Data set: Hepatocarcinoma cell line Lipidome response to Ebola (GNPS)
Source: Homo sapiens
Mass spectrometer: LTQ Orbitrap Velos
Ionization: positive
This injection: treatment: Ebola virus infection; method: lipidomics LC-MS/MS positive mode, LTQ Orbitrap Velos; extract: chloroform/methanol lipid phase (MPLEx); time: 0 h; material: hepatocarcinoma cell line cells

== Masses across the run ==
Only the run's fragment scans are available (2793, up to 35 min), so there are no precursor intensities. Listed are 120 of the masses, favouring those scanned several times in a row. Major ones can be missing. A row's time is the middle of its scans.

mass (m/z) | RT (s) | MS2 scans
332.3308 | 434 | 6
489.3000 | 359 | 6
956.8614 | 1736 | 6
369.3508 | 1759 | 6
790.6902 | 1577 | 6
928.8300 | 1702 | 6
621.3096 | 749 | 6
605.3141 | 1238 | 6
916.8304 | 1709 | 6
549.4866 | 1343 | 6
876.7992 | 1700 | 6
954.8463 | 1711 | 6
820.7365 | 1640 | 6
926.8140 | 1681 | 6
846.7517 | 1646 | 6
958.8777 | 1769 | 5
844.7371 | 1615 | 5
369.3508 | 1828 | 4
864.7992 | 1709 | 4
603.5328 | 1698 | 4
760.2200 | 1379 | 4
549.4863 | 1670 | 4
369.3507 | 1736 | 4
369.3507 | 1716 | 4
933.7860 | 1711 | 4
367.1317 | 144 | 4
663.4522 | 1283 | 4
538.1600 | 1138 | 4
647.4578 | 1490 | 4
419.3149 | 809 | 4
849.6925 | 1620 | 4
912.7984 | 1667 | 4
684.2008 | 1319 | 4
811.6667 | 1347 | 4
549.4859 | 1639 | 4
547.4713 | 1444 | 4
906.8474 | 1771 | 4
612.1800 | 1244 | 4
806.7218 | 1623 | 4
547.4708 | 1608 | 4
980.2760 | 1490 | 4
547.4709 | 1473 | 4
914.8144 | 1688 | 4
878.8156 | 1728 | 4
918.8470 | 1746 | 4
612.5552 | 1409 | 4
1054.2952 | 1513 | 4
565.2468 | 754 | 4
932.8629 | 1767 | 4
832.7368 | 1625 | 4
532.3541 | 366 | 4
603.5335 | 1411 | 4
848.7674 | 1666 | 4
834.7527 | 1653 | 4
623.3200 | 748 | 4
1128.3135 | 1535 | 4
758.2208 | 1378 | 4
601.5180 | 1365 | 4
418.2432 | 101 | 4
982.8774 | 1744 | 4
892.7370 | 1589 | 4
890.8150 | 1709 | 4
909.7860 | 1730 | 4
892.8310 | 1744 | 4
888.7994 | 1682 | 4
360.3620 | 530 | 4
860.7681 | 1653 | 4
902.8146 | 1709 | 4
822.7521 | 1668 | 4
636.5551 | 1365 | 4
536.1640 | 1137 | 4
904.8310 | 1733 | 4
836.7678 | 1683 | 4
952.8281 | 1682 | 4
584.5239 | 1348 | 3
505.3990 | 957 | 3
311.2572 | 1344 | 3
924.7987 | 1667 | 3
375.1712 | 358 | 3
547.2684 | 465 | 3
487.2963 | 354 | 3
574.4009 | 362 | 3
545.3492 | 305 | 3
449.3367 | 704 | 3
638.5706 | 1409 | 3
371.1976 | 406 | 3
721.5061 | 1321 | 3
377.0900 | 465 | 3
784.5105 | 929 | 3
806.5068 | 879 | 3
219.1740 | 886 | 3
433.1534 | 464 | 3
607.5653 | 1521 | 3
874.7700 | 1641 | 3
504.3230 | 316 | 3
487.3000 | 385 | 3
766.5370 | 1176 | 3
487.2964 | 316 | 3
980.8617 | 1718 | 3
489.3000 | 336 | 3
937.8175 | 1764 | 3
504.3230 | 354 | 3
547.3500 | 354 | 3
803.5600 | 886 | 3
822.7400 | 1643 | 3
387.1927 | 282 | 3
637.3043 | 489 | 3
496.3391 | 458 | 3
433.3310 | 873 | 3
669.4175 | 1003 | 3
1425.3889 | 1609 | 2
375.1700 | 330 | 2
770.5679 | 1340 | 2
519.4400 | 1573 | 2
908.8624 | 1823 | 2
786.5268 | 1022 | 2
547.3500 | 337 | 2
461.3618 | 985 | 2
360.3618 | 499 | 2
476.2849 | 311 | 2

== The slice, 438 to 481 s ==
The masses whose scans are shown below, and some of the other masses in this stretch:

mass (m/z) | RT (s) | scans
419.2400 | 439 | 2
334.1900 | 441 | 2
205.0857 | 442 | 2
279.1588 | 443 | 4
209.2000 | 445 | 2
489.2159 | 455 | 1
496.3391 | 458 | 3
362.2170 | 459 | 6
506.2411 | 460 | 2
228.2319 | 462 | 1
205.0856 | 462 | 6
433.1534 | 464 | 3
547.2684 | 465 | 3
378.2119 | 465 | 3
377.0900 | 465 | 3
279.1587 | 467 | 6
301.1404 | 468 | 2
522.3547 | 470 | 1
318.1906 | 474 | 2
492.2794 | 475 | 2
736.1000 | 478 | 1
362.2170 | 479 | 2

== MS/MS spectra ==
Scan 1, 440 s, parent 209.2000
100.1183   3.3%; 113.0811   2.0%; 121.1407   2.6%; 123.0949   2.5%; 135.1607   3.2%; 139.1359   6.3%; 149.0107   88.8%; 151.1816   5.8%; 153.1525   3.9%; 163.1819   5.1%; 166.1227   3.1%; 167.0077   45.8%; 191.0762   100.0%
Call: Likely siloxane background ion. This scan alone may not settle the call.

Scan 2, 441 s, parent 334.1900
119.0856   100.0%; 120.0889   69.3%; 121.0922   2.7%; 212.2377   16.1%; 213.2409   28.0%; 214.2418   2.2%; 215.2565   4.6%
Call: Fragments with one fitting formula: 119.0856 C9H11+.

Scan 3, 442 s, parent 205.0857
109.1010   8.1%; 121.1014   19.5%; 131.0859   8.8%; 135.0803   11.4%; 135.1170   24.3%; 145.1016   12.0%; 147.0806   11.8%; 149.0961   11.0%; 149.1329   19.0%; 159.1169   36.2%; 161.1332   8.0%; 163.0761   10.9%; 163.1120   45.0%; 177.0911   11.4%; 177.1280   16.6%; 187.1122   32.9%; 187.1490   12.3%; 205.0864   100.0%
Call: Tentative composition C12H13O3+. This scan alone may not settle the call.

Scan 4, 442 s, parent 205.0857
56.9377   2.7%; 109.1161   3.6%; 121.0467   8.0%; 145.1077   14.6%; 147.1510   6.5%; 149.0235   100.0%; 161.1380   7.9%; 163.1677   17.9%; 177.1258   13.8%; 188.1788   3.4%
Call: Tentative composition C12H13O3+. This scan alone may not settle the call.
Assigned peaks:
  149.0235 C8H5O3+ loss of C4H8

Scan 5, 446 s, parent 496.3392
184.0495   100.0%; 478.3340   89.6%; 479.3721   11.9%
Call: Composition C24H51NO7P+; not identified further. This scan alone may not settle the call.

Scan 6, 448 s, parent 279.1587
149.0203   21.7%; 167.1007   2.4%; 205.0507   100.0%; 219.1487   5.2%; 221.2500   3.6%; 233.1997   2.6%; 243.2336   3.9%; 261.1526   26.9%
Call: Composition C16H23O4+; not identified further. This scan alone may not settle the call. Some main peaks are unassigned, so the spectrum may be mixed.

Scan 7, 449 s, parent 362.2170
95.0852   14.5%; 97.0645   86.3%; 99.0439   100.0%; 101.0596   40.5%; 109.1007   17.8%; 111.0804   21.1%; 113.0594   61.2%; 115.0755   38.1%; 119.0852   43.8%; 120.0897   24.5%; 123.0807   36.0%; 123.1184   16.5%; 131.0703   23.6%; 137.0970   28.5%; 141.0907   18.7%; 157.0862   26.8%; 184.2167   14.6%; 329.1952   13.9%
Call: Tentative composition C17H32NO7+.
Assigned peaks:
  95.0852 C7H11+
  97.0645 C6H9O+
  99.0439 C5H7O2+
  101.0596 C5H9O2+
  109.1007 C8H13+
  111.0804 C7H11O+
  113.0594 C6H9O2+
  115.0755 C6H11O2+
  119.0852 C9H11+
  123.0807 C8H11O+
  131.0703 C6H11O3+
  137.0970 C9H13O+
  141.0907 C8H13O2+
  157.0862 C8H13O3+

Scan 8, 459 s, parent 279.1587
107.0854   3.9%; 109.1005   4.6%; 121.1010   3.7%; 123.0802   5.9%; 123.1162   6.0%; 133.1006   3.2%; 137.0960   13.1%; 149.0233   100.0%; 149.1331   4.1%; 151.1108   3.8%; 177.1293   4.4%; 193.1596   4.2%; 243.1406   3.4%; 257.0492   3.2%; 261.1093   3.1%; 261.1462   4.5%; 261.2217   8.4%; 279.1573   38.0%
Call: C16H23O4+; most likely C16H22O4 as [M+H]+. No structure assigned.
Chance of each structure for C16H22O4 [M+H]+:
  Dibutyl phthalate, CCCCOC(=O)c1ccccc1C(=O)OCCCC (0.09)
  Diisobutyl phthalate, CC(C)COC(=O)c1ccccc1C(=O)OCC(C)C (0.04)
  Octyl hydrogen phthalate, CCCCCCCCOC(=O)c1ccccc1C(=O)O (0.04)
  not listed (0.83)
Assigned peaks:
  109.1005 C8H13+
  123.0802 C8H11O+
  123.1162 C9H15+
  137.0960 C9H13O+
  149.0233 C8H5O3+
  149.1331 C11H17+
  193.1596 C13H21O+ loss of C3H2O3
  279.1573 C16H23O4+ (precursor)

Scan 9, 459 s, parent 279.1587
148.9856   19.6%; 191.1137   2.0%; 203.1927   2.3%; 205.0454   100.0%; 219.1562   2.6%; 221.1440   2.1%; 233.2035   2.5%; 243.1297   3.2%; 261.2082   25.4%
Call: Composition C16H23O4+; not identified further. This scan alone may not settle the call. Some main peaks are unassigned, so the spectrum may be mixed.

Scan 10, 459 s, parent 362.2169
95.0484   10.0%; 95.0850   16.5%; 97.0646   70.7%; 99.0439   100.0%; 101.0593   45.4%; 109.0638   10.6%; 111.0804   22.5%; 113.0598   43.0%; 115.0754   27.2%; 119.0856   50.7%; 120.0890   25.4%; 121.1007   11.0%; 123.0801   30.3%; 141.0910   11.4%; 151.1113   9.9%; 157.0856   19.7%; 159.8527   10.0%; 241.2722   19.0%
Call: C17H32NO7+; most likely C17H28O7 as [M+NH4]+. No structure assigned.
Assigned peaks:
  95.0484 C6H7O+
  95.0850 C7H11+
  97.0646 C6H9O+
  99.0439 C5H7O2+
  101.0593 C5H9O2+
  109.0638 C7H9O+
  111.0804 C7H11O+
  113.0598 C6H9O2+
  115.0754 C6H11O2+
  119.0856 C9H11+
  121.1007 C9H13+
  123.0801 C8H11O+
  141.0910 C8H13O2+
  151.1113 C10H15O+
  157.0856 C8H13O3+

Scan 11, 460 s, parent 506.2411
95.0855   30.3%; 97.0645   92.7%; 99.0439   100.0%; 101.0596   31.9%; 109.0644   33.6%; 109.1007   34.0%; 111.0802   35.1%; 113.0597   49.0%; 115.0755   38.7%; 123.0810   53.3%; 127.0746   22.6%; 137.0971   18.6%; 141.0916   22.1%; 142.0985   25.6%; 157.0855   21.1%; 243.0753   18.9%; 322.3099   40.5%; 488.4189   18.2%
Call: Fragments with one fitting formula: 141.0916 C8H13O2+, 123.0810 C8H11O+, 115.0755 C6H11O2+, 113.0597 C6H9O2+, 111.0802 C7H11O+, 109.1007 C8H13+, 101.0596 C5H9O2+, 99.0439 C5H7O2+, 97.0645 C6H9O+, 95.0855 C7H11+.

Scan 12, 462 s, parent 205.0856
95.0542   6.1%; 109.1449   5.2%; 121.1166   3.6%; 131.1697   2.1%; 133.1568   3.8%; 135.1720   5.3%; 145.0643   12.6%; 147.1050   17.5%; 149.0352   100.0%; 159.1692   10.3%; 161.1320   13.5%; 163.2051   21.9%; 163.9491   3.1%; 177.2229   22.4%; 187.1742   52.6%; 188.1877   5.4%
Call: Tentative composition C12H13O3+. This scan alone may not settle the call. Some main peaks are unassigned, so the spectrum may be mixed.

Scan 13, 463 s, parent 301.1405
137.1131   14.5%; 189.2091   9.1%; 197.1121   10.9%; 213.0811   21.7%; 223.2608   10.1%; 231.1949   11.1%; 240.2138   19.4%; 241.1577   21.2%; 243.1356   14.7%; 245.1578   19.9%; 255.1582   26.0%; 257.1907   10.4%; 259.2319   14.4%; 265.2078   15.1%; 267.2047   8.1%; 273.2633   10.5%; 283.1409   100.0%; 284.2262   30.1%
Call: Composition C16H22NaO4+; not identified further. Another ion of the same compound would help confirm this. Some main peaks are unassigned, so the spectrum may be mixed.

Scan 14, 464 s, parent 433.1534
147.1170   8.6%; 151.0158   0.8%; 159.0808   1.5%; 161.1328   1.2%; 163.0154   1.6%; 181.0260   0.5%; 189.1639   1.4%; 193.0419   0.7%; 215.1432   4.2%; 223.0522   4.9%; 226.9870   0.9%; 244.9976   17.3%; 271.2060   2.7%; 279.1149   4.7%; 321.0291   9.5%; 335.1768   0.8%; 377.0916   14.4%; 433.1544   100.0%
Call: Precursor loses C4H8 to 377.0916. Fragments with one fitting formula: 161.1328 C12H17+, 147.1170 C11H15+.

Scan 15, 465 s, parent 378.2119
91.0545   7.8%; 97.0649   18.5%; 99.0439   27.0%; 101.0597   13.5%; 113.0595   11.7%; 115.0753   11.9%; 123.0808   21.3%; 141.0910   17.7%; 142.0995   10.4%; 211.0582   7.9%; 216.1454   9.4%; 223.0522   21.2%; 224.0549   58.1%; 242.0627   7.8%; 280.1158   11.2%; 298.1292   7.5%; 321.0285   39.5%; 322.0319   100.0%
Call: Fragments with one fitting formula: 141.0910 C8H13O2+, 123.0808 C8H11O+, 115.0753 C6H11O2+, 113.0595 C6H9O2+, 101.0597 C5H9O2+, 99.0439 C5H7O2+, 97.0649 C6H9O+, 91.0545 C7H7+.

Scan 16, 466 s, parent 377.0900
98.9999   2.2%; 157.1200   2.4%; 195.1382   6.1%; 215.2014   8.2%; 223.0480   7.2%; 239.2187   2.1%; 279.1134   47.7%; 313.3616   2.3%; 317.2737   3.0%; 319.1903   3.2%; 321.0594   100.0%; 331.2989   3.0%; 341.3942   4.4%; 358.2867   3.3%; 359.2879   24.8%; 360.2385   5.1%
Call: Probably not a sample metabolite as such: calcium adduct ion, CaC17H21O7+. This scan alone may not settle the call.

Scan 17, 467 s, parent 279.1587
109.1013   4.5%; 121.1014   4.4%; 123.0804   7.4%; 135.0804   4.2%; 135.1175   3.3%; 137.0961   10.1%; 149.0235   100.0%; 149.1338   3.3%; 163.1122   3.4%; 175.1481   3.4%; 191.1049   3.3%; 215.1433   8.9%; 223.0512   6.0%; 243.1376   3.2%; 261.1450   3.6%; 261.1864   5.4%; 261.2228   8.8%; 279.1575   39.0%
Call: C16H23O4+; most likely C16H22O4 as [M+H]+. No structure assigned.
Chance of each structure for C16H22O4 [M+H]+:
  Dibutyl phthalate, CCCCOC(=O)c1ccccc1C(=O)OCCCC (0.20)
  Diisobutyl phthalate, CC(C)COC(=O)c1ccccc1C(=O)OCC(C)C (0.04)
  Octyl hydrogen phthalate, CCCCCCCCOC(=O)c1ccccc1C(=O)O (0.04)
  not listed (0.72)
Assigned peaks:
  109.1013 C8H13+
  121.1014 C9H13+
  123.0804 C8H11O+
  135.0804 C9H11O+
  137.0961 C9H13O+
  149.0235 C8H5O3+
  215.1433 C15H19O+ loss of CH2O2 + H2O
  279.1575 C16H23O4+ (precursor)

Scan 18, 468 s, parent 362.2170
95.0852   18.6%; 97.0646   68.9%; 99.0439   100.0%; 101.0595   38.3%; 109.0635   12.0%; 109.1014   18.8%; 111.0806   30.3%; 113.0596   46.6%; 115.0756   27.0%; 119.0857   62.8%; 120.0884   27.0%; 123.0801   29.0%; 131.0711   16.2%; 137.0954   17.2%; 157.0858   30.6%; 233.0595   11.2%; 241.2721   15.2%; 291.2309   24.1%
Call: Tentative composition C17H32NO7+.
Assigned peaks:
  95.0852 C7H11+
  97.0646 C6H9O+
  99.0439 C5H7O2+
  101.0595 C5H9O2+
  109.1014 C8H13+
  111.0806 C7H11O+
  113.0596 C6H9O2+
  115.0756 C6H11O2+
  119.0857 C9H11+
  123.0801 C8H11O+
  131.0711 C6H11O3+
  137.0954 C9H13O+
  157.0858 C8H13O3+

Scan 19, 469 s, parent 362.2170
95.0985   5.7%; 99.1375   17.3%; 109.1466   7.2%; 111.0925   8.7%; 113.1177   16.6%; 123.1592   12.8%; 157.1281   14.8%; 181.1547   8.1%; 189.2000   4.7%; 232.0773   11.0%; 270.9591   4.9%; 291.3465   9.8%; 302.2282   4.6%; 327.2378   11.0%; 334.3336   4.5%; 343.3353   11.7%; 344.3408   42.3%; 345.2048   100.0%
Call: Tentative composition C17H32NO7+. This scan alone may not settle the call. Some main peaks are unassigned, so the spectrum may be mixed.

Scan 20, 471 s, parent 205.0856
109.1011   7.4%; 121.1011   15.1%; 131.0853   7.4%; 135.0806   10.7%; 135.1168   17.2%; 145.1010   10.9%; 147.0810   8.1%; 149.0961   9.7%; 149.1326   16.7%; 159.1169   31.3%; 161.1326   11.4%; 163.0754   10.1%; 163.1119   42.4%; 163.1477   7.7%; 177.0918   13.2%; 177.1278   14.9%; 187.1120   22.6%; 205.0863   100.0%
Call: Tentative composition C12H13O3+. This scan alone may not settle the call.

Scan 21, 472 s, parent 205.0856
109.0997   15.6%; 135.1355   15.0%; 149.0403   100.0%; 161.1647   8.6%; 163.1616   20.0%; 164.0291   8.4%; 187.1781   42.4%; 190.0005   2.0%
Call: Tentative composition C12H13O3+. This scan alone may not settle the call. Some main peaks are unassigned, so the spectrum may be mixed.

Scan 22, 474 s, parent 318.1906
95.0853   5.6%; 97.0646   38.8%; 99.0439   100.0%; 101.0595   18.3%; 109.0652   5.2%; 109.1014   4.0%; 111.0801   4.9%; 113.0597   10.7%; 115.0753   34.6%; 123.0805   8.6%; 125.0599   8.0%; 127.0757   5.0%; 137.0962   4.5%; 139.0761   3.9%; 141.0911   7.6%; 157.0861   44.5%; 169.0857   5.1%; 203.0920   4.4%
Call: C15H28NO6+; most likely C15H24O6 as [M+NH4]+. No structure assigned.
Chance of each structure for C15H24O6 [M+NH4]+:
  CC=COC1C(C2COC(C)(C)O2)OC2OC(C)(C)OC21 (0.11)
  not listed (0.89)
Assigned peaks:
  95.0853 C7H11+
  97.0646 C6H9O+
  99.0439 C5H7O2+
  101.0595 C5H9O2+
  109.0652 C7H9O+
  111.0801 C7H11O+
  113.0597 C6H9O2+
  115.0753 C6H11O2+
  123.0805 C8H11O+
  125.0599 C7H9O2+
  127.0757 C7H11O2+
  137.0962 C9H13O+
  141.0911 C8H13O2+
  157.0861 C8H13O3+
  169.0857 C9H13O3+
  203.0920 C9H15O5+

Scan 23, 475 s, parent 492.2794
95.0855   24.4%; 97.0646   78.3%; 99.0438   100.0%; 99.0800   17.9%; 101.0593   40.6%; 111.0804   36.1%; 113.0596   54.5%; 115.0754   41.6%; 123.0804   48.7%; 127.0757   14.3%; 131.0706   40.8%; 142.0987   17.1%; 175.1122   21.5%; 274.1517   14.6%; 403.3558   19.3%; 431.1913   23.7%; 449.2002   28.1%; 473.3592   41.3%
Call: Tentative composition C23H42NO10+.
Assigned peaks:
  95.0855 C7H11+
  97.0646 C6H9O+
  99.0438 C5H7O2+
  99.0800 C6H11O+
  101.0593 C5H9O2+
  111.0804 C7H11O+
  113.0596 C6H9O2+
  115.0754 C6H11O2+
  123.0804 C8H11O+
  127.0757 C7H11O2+
  131.0706 C6H11O3+
  175.1122 C12H15O+

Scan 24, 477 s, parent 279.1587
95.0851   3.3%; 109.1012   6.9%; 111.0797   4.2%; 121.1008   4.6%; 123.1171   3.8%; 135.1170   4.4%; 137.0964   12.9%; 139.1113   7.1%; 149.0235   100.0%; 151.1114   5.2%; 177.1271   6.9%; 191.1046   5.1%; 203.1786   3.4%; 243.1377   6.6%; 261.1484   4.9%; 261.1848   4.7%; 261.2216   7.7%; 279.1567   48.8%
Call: [M+H]+ of C16H22O4; a weak lead is Butyl isobutyl phthalate, CCCCOC(=O)c1ccccc1C(=O)OCC(C)C or something close to it.
Assigned peaks:
  109.1012 C8H13+
  111.0797 C7H11O+
  121.1008 C9H13+
  135.1170 C10H15+
  137.0964 C9H13O+
  139.1113 C9H15O+
  149.0235 C8H5O3+
  151.1114 C10H15O+
  177.1271 C12H17O+
  243.1377 C16H19O2+ loss of 2 H2O
  261.1484 C16H21O3+ loss of H2O
  279.1567 C16H23O4+ (precursor)

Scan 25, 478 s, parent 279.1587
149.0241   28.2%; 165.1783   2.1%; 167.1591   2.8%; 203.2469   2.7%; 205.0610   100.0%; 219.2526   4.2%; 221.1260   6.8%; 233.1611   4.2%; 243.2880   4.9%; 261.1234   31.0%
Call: Tentative composition C16H23O4+. Some main peaks are unassigned, so the spectrum may be mixed.

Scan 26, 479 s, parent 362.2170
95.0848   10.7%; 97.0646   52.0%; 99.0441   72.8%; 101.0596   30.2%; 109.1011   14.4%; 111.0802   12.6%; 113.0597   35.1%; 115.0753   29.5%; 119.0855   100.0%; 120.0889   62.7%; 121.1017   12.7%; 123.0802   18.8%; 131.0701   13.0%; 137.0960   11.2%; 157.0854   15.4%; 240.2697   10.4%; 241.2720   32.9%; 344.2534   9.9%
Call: C17H32NO7+; most likely C17H28O7 as [M+NH4]+. No structure assigned. This scan alone may not settle the call.
Assigned peaks:
  95.0848 C7H11+
  97.0646 C6H9O+
  99.0441 C5H7O2+
  101.0596 C5H9O2+
  109.1011 C8H13+
  111.0802 C7H11O+
  113.0597 C6H9O2+
  115.0753 C6H11O2+
  119.0855 C9H11+
  121.1017 C9H13+
  123.0802 C8H11O+
  131.0701 C6H11O3+
  137.0960 C9H13O+
  157.0854 C8H13O3+

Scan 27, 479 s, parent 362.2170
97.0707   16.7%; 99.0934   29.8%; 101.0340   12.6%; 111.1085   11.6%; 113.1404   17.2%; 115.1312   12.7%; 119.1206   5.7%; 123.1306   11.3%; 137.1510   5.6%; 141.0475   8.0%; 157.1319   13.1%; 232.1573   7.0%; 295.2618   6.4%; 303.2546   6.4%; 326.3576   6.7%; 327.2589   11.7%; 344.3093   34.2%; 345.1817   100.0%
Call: Tentative composition C17H32NO7+. This scan alone may not settle the call. Some main peaks are unassigned, so the spectrum may be mixed.

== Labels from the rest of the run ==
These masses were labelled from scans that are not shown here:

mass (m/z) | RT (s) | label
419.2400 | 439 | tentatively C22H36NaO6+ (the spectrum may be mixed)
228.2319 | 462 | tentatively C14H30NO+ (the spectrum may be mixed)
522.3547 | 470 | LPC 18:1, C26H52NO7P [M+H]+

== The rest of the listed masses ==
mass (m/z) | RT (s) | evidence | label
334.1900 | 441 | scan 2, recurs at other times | unknown (perhaps background, or a peak's tail)
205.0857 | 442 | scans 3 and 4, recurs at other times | tentatively C12H13O3+ (perhaps background, or a peak's tail)
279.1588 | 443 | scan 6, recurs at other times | probably C16H23O4+ (the spectrum may be mixed) (perhaps background, or a peak's tail)
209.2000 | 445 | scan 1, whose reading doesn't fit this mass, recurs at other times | unknown (perhaps background, or a peak's tail)
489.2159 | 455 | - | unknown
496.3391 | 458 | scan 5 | probably C24H51NO7P+
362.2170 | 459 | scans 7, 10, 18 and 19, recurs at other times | probably C17H28O7 [M+NH4]+ (perhaps background, or a peak's tail)
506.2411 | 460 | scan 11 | unknown
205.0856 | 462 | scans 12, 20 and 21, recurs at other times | tentatively C12H13O3+ (the spectrum may be mixed) (perhaps background, or a peak's tail)
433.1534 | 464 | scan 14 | unknown
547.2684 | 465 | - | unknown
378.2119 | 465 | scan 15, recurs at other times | unknown (perhaps background, or a peak's tail)
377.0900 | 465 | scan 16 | probably a calcium adduct ion
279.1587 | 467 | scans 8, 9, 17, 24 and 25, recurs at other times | tentatively Butyl isobutyl phthalate or an isomer, C16H22O4 [M+H]+, usually a lab contaminant (perhaps background, or a peak's tail)
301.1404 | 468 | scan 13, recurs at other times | probably C16H22NaO4+ (the spectrum may be mixed) (perhaps background, or a peak's tail)
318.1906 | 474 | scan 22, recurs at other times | probably C15H24O6 [M+NH4]+ (perhaps background, or a peak's tail)
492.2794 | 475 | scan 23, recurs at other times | tentatively C23H42NO10+ (perhaps background, or a peak's tail)
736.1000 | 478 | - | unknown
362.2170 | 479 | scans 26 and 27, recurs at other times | probably C17H28O7 [M+NH4]+ (perhaps background, or a peak's tail)